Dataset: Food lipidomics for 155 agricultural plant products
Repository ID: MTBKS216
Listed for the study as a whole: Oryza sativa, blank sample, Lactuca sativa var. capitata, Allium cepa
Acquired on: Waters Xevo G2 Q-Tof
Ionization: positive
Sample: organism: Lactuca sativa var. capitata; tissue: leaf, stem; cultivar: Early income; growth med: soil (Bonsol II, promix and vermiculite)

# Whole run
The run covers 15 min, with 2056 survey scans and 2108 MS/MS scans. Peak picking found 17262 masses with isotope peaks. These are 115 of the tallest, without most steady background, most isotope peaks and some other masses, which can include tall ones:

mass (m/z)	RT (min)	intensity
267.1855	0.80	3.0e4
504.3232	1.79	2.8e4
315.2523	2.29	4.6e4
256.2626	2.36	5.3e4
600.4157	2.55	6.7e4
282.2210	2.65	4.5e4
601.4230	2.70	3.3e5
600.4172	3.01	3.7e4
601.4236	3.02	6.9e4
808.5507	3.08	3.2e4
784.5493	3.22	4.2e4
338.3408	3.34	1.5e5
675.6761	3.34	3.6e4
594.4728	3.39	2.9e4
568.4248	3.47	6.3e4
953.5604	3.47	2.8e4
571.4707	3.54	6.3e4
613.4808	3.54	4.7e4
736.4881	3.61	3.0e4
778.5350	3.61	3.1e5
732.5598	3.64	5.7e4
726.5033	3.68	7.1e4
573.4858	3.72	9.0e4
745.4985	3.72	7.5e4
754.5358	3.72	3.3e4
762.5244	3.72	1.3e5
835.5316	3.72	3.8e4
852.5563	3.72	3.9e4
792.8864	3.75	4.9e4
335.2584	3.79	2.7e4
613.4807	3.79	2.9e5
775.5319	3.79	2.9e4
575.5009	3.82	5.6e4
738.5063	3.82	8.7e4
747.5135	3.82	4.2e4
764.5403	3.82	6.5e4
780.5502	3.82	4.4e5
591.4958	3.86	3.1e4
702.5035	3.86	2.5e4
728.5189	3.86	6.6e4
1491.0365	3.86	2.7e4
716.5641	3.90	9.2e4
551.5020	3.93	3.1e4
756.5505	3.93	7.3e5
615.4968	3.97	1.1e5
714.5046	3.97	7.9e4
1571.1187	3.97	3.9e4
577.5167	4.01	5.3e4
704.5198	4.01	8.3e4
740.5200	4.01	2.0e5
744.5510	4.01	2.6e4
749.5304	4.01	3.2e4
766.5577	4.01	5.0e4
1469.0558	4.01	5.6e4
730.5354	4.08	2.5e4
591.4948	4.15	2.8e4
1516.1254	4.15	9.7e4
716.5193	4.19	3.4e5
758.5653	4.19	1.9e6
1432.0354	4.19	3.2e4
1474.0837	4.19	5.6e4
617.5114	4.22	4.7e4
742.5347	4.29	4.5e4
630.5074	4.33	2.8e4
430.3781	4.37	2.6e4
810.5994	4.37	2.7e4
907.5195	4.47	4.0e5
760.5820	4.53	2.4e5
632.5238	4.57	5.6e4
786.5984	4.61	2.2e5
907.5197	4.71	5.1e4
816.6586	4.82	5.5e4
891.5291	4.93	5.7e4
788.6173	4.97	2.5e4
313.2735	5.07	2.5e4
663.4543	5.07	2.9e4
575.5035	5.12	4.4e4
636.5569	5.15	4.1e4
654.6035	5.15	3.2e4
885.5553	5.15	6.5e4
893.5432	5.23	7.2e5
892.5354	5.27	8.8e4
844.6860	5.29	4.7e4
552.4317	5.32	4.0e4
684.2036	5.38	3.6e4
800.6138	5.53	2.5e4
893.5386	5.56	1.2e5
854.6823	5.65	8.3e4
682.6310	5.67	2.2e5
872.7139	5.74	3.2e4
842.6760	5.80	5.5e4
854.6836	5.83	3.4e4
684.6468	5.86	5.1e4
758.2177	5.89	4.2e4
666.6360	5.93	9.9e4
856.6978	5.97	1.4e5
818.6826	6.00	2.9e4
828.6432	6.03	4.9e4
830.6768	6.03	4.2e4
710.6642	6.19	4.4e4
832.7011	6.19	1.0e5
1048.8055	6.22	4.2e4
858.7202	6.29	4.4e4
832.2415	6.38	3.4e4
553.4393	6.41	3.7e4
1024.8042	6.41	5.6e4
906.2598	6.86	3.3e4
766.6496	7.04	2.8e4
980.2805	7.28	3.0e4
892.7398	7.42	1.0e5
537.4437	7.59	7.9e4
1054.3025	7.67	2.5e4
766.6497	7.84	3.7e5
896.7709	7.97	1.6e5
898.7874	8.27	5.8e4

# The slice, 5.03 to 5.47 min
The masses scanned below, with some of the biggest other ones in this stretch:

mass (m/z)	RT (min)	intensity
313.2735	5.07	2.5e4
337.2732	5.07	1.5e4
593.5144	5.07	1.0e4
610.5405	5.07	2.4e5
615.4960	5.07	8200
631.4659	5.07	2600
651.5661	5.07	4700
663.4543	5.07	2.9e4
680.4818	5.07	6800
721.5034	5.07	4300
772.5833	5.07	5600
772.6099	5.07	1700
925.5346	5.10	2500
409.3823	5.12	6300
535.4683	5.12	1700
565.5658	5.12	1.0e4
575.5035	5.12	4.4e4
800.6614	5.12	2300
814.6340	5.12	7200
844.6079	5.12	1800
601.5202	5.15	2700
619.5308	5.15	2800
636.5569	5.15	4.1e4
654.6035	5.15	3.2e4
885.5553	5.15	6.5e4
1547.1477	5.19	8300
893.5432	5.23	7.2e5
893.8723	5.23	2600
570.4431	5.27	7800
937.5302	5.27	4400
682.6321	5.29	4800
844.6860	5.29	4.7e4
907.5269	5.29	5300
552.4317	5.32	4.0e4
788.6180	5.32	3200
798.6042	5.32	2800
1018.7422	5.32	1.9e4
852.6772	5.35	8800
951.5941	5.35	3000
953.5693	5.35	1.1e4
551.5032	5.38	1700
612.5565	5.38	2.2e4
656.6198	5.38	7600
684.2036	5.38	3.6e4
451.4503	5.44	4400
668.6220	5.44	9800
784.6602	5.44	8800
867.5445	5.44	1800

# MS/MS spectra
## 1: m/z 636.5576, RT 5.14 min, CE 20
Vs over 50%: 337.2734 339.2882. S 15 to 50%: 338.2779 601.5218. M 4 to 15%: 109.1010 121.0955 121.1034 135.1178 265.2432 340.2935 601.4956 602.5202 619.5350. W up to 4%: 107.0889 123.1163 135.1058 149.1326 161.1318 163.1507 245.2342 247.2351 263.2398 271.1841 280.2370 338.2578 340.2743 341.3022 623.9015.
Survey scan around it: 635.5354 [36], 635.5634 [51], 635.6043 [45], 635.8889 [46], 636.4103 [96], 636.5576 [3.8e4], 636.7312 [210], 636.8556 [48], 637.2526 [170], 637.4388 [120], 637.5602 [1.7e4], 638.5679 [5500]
The fragments point to diacylglycerol: DG 18:1_18:2, C39H70O5, [M+NH4]+.
Peaks: 619.5350 = C39H71O5+; 602.5202 = C38H68NO4+; 601.5218 = C39H69O4+; 339.2882 = C21H39O3+; 337.2734 = C21H37O3+; 135.1178 = C10H15+; 109.1010 = C8H13+

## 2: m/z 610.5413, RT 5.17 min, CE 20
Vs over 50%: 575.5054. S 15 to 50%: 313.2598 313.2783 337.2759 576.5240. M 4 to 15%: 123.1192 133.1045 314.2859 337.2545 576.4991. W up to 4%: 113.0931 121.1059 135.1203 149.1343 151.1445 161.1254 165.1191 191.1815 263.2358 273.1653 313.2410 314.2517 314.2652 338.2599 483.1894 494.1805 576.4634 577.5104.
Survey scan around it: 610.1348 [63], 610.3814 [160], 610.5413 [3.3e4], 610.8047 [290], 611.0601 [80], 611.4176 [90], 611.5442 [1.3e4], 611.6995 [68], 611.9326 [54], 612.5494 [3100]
Fragments are those of a diacylglycerol. Mass fits DG 16:0_18:2, C37H68O5, as [M+NH4]+.
Peaks: 576.4991 = C36H66NO4+; 575.5054 = C37H67O4+; 337.2759 = C21H37O3+; 314.2859 = C22H36N+

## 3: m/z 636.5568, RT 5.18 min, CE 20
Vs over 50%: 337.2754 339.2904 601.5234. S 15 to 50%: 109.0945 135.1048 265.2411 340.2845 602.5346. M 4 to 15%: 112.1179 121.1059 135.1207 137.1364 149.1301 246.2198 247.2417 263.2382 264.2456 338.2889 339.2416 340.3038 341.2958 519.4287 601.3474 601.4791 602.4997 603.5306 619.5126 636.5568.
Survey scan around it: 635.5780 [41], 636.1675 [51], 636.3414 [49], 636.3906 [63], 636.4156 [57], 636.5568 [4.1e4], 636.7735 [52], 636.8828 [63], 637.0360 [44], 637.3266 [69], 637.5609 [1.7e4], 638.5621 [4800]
The ion is C39H74NO5+. Estimated probability 0.95. Class: Glycerolipids.
Peaks: 636.5568 = C39H74NO5+ (precursor); 601.5234 = C39H69O4+; 340.3038 = C24H38N+; 340.2845 = C20H38NO3+; 339.2904 = C21H39O3+; 337.2754 = C21H37O3+; 263.2382 = C18H31O+; 247.2417 = C18H31+; 246.2198 = C17H28N+

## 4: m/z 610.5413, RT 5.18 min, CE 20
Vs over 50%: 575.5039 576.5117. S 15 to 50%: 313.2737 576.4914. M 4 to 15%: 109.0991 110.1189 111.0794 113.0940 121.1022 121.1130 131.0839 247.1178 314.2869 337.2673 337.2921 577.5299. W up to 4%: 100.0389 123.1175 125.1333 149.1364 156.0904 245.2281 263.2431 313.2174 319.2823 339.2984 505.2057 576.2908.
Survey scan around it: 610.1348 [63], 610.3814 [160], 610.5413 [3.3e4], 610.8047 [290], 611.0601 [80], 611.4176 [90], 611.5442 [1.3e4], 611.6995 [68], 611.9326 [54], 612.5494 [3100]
Tentative composition C37H72NO5+.
Peaks: 575.5039 = C37H67O4+; 314.2869 = C22H36N+; 313.2737 = C19H37O3+; 131.0839 = C10H11+; 121.1022 = C9H13+; 111.0794 = C7H11O+

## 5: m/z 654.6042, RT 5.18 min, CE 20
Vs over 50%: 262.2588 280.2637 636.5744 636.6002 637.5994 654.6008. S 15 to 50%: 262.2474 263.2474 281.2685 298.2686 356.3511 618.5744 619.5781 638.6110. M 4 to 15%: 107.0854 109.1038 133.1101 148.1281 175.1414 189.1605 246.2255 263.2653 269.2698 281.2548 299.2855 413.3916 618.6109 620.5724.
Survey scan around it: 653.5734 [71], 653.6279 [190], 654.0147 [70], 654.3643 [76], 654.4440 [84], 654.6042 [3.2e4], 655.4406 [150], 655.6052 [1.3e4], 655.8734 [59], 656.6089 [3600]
Tentative composition C40H80NO5+. Estimated probability 0.59.
Peaks: 654.6008 = C40H80NO5+ (precursor); 636.6002 = C40H78NO4+; 356.3511 = C22H46NO2+; 280.2637 = C18H34NO+; 107.0854 = C8H11+

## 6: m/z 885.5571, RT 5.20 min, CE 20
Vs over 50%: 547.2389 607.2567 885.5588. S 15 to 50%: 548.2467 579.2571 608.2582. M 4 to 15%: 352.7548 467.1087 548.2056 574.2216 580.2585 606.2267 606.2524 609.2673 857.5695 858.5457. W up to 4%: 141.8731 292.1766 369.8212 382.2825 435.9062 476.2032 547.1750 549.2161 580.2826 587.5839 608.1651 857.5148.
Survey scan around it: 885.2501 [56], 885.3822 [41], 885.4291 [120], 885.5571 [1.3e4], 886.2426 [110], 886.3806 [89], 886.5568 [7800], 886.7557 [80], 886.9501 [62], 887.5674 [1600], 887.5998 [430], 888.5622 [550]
Likely formula C55H72N4O6 ([M+H]+, ion C55H73N4O6+). Estimated probability 0.86. Class: Tetrapyrroles and derivatives.
Peaks: 885.5588 = C55H73N4O6+ (precursor); 858.5457 = C54H72N3O6+; 609.2673 = C35H37N4O6+; 607.2567 = C35H35N4O6+; 579.2571 = C34H35N4O5+; 574.2216 = C36H32NO6+; 548.2467 = C35H34NO5+; 548.2056 = C34H30NO6+; 547.2389 = C33H31N4O4+

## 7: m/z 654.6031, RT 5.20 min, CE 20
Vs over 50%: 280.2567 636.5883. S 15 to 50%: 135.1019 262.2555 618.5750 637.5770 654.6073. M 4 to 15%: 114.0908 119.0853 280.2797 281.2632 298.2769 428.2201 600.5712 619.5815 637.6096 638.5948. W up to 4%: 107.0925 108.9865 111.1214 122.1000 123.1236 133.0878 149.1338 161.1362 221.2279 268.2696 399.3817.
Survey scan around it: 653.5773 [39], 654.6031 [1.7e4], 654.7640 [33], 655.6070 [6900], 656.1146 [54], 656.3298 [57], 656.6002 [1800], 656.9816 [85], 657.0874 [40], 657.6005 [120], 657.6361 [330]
Probably Cer 40:1;O4, C40H79NO5, as [M+H]+. Estimated probability 0.75.
Peaks: 654.6073 = C40H80NO5+ (precursor); 637.5770 = C40H77O5+; 636.5883 = C40H78NO4+; 618.5750 = C40H76NO3+; 600.5712 = C40H74NO2+; 298.2769 = C18H36NO2+; 262.2555 = C18H32N+; 135.1019 = C6H15O3+; 119.0853 = C9H11+; 114.0908 = C6H12NO+

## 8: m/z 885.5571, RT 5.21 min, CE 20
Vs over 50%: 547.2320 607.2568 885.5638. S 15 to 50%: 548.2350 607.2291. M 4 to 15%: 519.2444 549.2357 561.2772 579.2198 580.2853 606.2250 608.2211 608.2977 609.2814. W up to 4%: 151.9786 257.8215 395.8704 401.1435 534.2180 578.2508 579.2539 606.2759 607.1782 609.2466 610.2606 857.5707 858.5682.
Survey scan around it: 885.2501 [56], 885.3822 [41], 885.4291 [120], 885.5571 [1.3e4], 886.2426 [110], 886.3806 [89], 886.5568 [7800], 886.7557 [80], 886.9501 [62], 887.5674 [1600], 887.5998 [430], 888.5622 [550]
[M+H]+ of C55H72N4O6; a weak lead is Pheophytin-b, C=Cc1c(C)c2cc3nc(c4c5[nH]c(cc6nc(cc1[nH]2)C(C=O)=C6CC)c(C)c5C(=O)C4C(=O)OC)C(CCC(=O)OCC=C(C)CCCC(C)CCCC(C)CCCC(C)C)C3C or something close to it. Estimated probability 0.51. Class: Tetrapyrroles and derivatives. A better scan would help confirm this.
Peaks: 608.2977 = C38H42NO6+; 607.2568 = C35H35N4O6+; 579.2198 = C33H31N4O6+; 547.2320 = C33H31N4O4+

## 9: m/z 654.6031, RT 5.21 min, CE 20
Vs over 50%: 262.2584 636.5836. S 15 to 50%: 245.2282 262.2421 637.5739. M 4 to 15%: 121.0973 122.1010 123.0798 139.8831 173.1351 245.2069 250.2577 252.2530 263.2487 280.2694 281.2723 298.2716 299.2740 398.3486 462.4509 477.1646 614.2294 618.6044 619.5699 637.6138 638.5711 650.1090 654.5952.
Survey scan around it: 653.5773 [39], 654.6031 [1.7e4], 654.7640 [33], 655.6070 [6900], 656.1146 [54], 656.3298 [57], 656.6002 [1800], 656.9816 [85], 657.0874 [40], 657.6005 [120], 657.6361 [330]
Losses from the precursor: NH3 to 637.5739, H2O + NH3 to 619.5699. Formula: undetermined. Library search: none.

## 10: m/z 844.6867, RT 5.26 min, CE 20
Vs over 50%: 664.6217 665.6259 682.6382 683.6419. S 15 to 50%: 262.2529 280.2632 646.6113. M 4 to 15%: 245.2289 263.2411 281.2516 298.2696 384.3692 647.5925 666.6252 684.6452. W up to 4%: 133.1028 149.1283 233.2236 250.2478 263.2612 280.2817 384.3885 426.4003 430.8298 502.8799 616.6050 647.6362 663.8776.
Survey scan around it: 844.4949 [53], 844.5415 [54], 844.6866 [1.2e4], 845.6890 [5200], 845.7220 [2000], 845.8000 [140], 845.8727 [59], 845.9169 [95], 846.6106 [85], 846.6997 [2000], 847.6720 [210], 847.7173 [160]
Likely formula C48H93NO10 ([M+H]+, ion C48H94NO10+). Estimated probability 0.96. Class: Sphingolipids.
Peaks: 682.6382 = C42H84NO5+; 666.6252 = C45H80NO2+; 665.6259 = C46H81O2+; 664.6217 = C42H82NO4+; 647.5925 = C42H79O4+; 646.6113 = C42H80NO3+; 280.2632 = C18H34NO+; 262.2529 = C18H32N+; 245.2289 = C18H29+

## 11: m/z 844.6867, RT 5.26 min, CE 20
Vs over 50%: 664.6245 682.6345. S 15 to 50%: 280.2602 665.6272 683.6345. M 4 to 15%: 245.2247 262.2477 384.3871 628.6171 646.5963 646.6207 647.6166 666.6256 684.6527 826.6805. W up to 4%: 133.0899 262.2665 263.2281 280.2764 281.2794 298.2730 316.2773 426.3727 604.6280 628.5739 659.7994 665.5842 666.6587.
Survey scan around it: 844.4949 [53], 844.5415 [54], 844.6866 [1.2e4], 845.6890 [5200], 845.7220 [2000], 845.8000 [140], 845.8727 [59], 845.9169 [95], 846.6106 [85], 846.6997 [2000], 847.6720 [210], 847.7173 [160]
Likely formula C48H93NO10 ([M+H]+, ion C48H94NO10+). Estimated probability 0.94. Class: Sphingolipids.
Peaks: 826.6805 = C48H92NO9+; 684.6527 = C42H86NO5+; 683.6345 = C46H83O3+; 682.6345 = C42H84NO5+; 666.6256 = C45H80NO2+; 664.6245 = C42H82NO4+; 647.6166 = C46H79O+; 646.6207 = C42H80NO3+; 646.5963 = C38H80NO6+; 384.3871 = C24H50NO2+; 245.2247 = C18H29+

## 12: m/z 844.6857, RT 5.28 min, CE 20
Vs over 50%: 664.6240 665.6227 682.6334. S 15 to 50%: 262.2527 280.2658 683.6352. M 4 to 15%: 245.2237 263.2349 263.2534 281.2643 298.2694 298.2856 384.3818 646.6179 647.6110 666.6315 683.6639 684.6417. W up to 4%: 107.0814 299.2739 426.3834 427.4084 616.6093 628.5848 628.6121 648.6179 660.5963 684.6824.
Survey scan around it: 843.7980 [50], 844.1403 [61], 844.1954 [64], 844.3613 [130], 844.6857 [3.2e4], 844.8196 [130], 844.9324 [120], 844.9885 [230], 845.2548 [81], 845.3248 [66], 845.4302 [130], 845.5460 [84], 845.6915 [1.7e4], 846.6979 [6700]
Likely formula C48H93NO10 ([M+H]+, ion C48H94NO10+). Estimated probability 0.97. Class: Sphingolipids.
Peaks: 683.6639 = C47H87O2+; 682.6334 = C42H84NO5+; 665.6227 = C46H81O2+; 664.6240 = C42H82NO4+; 647.6110 = C46H79O+; 646.6179 = C42H80NO3+; 384.3818 = C24H50NO2+; 280.2658 = C18H34NO+; 263.2349 = C18H31O+; 262.2527 = C18H32N+; 245.2237 = C18H29+

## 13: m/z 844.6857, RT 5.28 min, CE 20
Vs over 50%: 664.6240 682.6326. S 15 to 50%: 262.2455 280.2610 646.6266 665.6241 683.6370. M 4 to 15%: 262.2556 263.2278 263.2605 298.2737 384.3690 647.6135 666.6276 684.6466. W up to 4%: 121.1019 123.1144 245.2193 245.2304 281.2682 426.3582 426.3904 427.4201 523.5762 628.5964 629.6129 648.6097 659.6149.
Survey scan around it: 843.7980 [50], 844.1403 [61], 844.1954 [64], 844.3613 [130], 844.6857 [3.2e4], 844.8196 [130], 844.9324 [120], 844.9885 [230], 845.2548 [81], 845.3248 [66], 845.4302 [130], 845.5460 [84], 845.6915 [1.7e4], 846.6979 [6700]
Likely formula C48H93NO10 ([M+H]+, ion C48H94NO10+). Estimated probability 0.96. Class: Sphingolipids.
Peaks: 684.6466 = C42H86NO5+; 682.6326 = C42H84NO5+; 665.6241 = C46H81O2+; 664.6240 = C42H82NO4+; 647.6135 = C46H79O+; 646.6266 = C46H80N+; 298.2737 = C18H36NO2+; 280.2610 = C18H34NO+; 262.2556 = C18H32N+

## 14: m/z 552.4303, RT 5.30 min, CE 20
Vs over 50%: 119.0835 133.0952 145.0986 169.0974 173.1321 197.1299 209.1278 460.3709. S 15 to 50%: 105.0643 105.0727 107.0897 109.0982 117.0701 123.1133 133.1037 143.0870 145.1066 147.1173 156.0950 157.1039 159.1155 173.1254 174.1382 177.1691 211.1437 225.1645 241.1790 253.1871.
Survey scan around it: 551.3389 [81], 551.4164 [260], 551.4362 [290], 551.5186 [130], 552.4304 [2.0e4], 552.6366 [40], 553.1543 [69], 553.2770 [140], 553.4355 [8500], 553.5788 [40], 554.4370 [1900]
Low-mass fragments fit 105.0643 C3H9N2O2+. Formula: undetermined. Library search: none.

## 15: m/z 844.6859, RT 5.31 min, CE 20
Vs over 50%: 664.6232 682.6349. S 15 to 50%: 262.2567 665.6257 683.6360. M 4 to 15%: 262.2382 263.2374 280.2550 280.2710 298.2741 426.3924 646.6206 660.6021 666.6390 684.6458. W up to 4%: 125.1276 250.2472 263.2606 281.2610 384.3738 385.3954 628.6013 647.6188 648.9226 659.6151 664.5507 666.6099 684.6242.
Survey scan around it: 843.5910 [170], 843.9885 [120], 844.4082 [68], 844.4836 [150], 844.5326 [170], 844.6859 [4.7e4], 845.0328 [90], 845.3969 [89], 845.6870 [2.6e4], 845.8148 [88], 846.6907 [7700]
Likely formula C48H93NO10 ([M+H]+, ion C48H94NO10+). Estimated probability 0.94. Class: Sphingolipids.
Peaks: 684.6458 = C42H86NO5+; 682.6349 = C42H84NO5+; 666.6390 = C42H84NO4+; 664.6232 = C42H82NO4+; 646.6206 = C42H80NO3+; 426.3924 = C26H52NO3+; 298.2741 = C18H36NO2+; 263.2374 = C18H31O+; 262.2382 = C14H32NO3+

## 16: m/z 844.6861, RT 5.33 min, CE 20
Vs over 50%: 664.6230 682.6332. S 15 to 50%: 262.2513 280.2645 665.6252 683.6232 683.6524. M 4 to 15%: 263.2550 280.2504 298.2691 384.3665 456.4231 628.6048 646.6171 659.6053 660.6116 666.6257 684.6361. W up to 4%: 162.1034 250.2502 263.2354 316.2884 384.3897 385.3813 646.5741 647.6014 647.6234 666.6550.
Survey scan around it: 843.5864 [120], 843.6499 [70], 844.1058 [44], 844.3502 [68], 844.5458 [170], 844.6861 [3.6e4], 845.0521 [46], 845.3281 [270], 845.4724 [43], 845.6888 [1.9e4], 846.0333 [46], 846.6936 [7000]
Tentatively the lipid HexCer 42:1;O4 (C48H93NO10, [M+H]+). A better scan would help confirm this. Estimated probability 0.52.
Peaks: 683.6524 = C43H87O5+; 683.6232 = C42H83O6+; 682.6332 = C42H84NO5+; 664.6230 = C42H82NO4+; 646.6171 = C42H80NO3+; 456.4231 = C31H54NO+; 384.3665 = C27H46N+; 280.2645 = C18H34NO+; 262.2513 = C18H32N+

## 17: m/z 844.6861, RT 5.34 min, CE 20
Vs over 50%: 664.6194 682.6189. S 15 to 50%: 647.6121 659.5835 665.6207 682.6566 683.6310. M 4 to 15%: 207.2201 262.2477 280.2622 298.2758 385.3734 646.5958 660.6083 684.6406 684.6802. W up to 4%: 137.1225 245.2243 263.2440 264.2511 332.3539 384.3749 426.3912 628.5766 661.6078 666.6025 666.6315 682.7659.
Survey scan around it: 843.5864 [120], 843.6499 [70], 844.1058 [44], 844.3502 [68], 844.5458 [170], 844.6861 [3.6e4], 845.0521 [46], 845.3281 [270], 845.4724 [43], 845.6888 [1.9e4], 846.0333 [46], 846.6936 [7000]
Tentatively the lipid HexCer 42:1;O4 (C48H93NO10, [M+H]+). A better scan would help confirm this. Estimated probability 0.52.
Peaks: 684.6802 = C43H90NO4+; 683.6310 = C46H83O3+; 682.6566 = C46H84NO2+; 682.6189 = C45H80NO3+; 664.6194 = C42H82NO4+; 660.6083 = C39H82NO6+; 659.5835 = C39H79O7+; 647.6121 = C46H79O+; 646.5958 = C38H80NO6+; 298.2758 = C18H36NO2+; 280.2622 = C18H34NO+

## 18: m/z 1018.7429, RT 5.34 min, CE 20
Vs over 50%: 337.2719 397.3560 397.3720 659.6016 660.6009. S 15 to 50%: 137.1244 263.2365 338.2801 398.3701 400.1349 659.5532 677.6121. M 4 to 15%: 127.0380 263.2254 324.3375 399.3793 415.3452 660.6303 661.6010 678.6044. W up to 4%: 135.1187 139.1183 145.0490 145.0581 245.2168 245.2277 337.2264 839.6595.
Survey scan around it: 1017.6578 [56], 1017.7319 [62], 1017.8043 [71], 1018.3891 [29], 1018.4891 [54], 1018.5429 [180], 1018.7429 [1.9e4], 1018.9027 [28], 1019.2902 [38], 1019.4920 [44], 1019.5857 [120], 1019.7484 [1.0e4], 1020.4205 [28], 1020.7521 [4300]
Precursor ion composition C55H104NO15+; no structure assigned.
Peaks: 678.6044 = C42H80NO5+; 677.6121 = C43H81O5+; 661.6010 = C39H81O7+; 660.6303 = C43H82NO3+; 659.6016 = C43H79O4+; 337.2719 = C21H37O3+; 263.2365 = C18H31O+; 127.0380 = C6H7O3+

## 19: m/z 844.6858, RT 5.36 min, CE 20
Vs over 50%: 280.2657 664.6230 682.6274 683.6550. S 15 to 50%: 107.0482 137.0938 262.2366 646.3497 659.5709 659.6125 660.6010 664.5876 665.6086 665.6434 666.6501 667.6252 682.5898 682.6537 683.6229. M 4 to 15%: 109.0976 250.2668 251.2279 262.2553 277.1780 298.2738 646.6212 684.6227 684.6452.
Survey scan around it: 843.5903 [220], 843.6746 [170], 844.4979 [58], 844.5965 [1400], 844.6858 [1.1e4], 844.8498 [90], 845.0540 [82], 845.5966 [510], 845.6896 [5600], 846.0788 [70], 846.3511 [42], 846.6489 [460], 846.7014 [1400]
Probably HexCer 42:1;O4, C48H93NO10, as [M+H]+. Estimated probability 0.75.
Peaks: 684.6452 = C42H86NO5+; 684.6227 = C45H82NO3+; 683.6550 = C43H87O5+; 683.6229 = C42H83O6+; 682.6537 = C46H84NO2+; 667.6252 = C42H83O5+; 666.6501 = C46H84NO+; 665.6434 = C43H85O4+; 665.6086 = C42H81O5+; 664.6230 = C42H82NO4+; 664.5876 = C41H78NO5+; 659.6125 = C40H83O6+; 646.6212 = C46H80N+; 298.2738 = C18H36NO2+; 280.2657 = C18H34NO+; 277.1780 = C17H25O3+; 262.2553 = C18H32N+; 262.2366 = C14H32NO3+; 107.0482 = C7H7O+

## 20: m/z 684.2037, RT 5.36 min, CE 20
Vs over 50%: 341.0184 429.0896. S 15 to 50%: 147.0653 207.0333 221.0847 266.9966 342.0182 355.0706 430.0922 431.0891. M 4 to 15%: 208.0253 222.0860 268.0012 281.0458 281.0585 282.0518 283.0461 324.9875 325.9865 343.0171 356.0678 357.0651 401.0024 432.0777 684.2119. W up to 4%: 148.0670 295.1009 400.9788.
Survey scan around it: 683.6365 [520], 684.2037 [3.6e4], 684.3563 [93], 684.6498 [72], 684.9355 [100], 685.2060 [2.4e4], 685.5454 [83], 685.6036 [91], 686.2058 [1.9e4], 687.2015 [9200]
Likely siloxane background ion. Estimated probability 0.95.

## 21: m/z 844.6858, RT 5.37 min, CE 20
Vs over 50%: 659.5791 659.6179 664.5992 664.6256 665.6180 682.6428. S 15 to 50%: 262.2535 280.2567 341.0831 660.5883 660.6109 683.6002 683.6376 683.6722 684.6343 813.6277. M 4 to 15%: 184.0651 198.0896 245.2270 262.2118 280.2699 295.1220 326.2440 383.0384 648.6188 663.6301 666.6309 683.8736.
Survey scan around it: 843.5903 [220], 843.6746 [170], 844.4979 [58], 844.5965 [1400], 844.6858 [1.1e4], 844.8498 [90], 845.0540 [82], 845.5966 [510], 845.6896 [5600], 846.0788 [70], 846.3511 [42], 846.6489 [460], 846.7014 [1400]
Tentatively the lipid HexCer 42:1;O4 (C48H93NO10, [M+H]+). Estimated probability 0.62.
Peaks: 684.6343 = C45H82NO3+; 683.6722 = C47H87O2+; 683.6376 = C46H83O3+; 683.6002 = C45H79O4+; 682.6428 = C46H84NO2+; 665.6180 = C46H81O2+; 664.6256 = C42H82NO4+; 664.5992 = C45H78NO2+; 663.6301 = C43H83O4+; 660.6109 = C39H82NO6+; 659.6179 = C40H83O6+; 659.5791 = C39H79O7+; 262.2535 = C18H32N+; 245.2270 = C18H29+; 198.0896 = C13H12NO+

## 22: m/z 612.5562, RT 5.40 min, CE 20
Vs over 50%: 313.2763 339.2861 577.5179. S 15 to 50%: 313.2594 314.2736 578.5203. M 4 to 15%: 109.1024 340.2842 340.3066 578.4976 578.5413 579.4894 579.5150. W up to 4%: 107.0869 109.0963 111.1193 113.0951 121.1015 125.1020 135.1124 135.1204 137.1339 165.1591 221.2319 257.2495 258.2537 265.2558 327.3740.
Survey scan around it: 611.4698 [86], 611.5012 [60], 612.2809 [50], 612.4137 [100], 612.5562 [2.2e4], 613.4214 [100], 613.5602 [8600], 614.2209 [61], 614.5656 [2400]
The ion is C37H74NO5+. Estimated probability 1.00. Class: Glycerolipids.
Peaks: 577.5179 = C37H69O4+; 340.2842 = C20H38NO3+; 339.2861 = C21H39O3+; 109.1024 = C8H13+

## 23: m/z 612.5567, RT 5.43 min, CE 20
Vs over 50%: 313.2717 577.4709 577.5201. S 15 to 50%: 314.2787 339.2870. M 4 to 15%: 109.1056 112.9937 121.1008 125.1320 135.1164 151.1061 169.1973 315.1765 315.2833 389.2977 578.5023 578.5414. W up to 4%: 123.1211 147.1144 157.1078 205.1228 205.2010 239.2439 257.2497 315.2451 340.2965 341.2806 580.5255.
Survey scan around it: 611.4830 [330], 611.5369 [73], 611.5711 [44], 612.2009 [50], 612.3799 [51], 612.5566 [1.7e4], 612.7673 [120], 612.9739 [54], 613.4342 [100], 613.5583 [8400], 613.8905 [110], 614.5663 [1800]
DG 16:0_18:1, C37H70O5, [M+NH4]+; diacylglycerol by its class-specific fragments.
Peaks: 577.5201 = C37H69O4+; 339.2870 = C21H39O3+; 313.2717 = C19H37O3+; 135.1164 = C10H15+; 125.1320 = C9H17+; 121.1008 = C9H13+

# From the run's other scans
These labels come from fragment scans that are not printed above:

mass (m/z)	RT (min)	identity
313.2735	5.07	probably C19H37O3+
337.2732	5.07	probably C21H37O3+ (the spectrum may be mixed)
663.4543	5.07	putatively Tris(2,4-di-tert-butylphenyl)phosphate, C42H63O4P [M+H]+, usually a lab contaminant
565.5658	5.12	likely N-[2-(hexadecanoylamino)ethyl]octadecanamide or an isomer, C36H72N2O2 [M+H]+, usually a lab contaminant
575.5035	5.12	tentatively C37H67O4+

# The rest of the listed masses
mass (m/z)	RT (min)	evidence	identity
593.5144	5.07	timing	probably [M+H]+ of the molecule that gives 610.5405 (DG 16:0_18:2)
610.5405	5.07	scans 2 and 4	DG 16:0_18:2, C37H68O5 [M+NH4]+
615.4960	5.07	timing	probably [M+Na]+ of the molecule that gives 610.5405 (DG 16:0_18:2)
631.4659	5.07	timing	probably [M+K]+ of the molecule that gives 610.5405 (DG 16:0_18:2)
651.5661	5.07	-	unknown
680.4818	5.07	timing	probably [M+NH4]+ of the molecule that gives 663.4543 (putatively Tris(2,4-di-tert-butylphenyl)phosphate), usually a lab contaminant
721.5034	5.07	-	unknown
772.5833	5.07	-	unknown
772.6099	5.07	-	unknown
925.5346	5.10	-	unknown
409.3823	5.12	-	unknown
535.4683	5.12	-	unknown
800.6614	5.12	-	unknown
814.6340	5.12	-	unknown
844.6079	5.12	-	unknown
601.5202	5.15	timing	probably [M+H-H2O]+ of the molecule that gives 636.5569 (DG 18:1_18:2)
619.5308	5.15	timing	probably [M+H]+ of the molecule that gives 636.5569 (DG 18:1_18:2)
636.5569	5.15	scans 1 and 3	DG 18:1_18:2, C39H70O5 [M+NH4]+
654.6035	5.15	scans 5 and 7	likely Cer 40:1;O4, C40H79NO5 [M+H]+
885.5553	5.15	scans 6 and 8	tentatively Pheophytin-b or an isomer, C55H72N4O6 [M+H]+
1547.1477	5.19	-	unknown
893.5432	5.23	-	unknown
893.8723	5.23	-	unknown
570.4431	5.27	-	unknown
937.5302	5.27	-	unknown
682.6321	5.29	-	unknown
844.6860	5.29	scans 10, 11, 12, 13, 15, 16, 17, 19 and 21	likely HexCer 42:1;O4, C48H93NO10 [M+H]+
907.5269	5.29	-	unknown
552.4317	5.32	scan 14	unknown
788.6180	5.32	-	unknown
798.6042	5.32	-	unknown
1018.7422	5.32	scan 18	C55H104NO15+
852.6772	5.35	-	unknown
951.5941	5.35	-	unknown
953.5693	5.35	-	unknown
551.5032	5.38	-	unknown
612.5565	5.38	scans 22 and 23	DG 16:0_18:1, C37H70O5 [M+NH4]+
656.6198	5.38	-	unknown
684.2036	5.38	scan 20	probably a siloxane background ion
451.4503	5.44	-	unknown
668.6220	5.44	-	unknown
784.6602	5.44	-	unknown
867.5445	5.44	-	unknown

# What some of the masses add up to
- At 5.07 min, 4 masses probably come from one molecule, DG 16:0_18:2 (C37H68O5): 610.5405 [M+NH4]+, 593.5144 [M+H]+, 615.4960 [M+Na]+ and 631.4659 [M+K]+.
- At 5.07 min, 2 masses probably come from one molecule, putatively Tris(2,4-di-tert-butylphenyl)phosphate (C42H63O4P), usually a lab contaminant: 663.4543 [M+H]+ and 680.4818 [M+NH4]+.
- At 5.15 min, 3 masses probably come from one molecule, DG 18:1_18:2 (C39H70O5): 636.5569 [M+NH4]+, 619.5308 [M+H]+ and 601.5202 [M+H-H2O]+.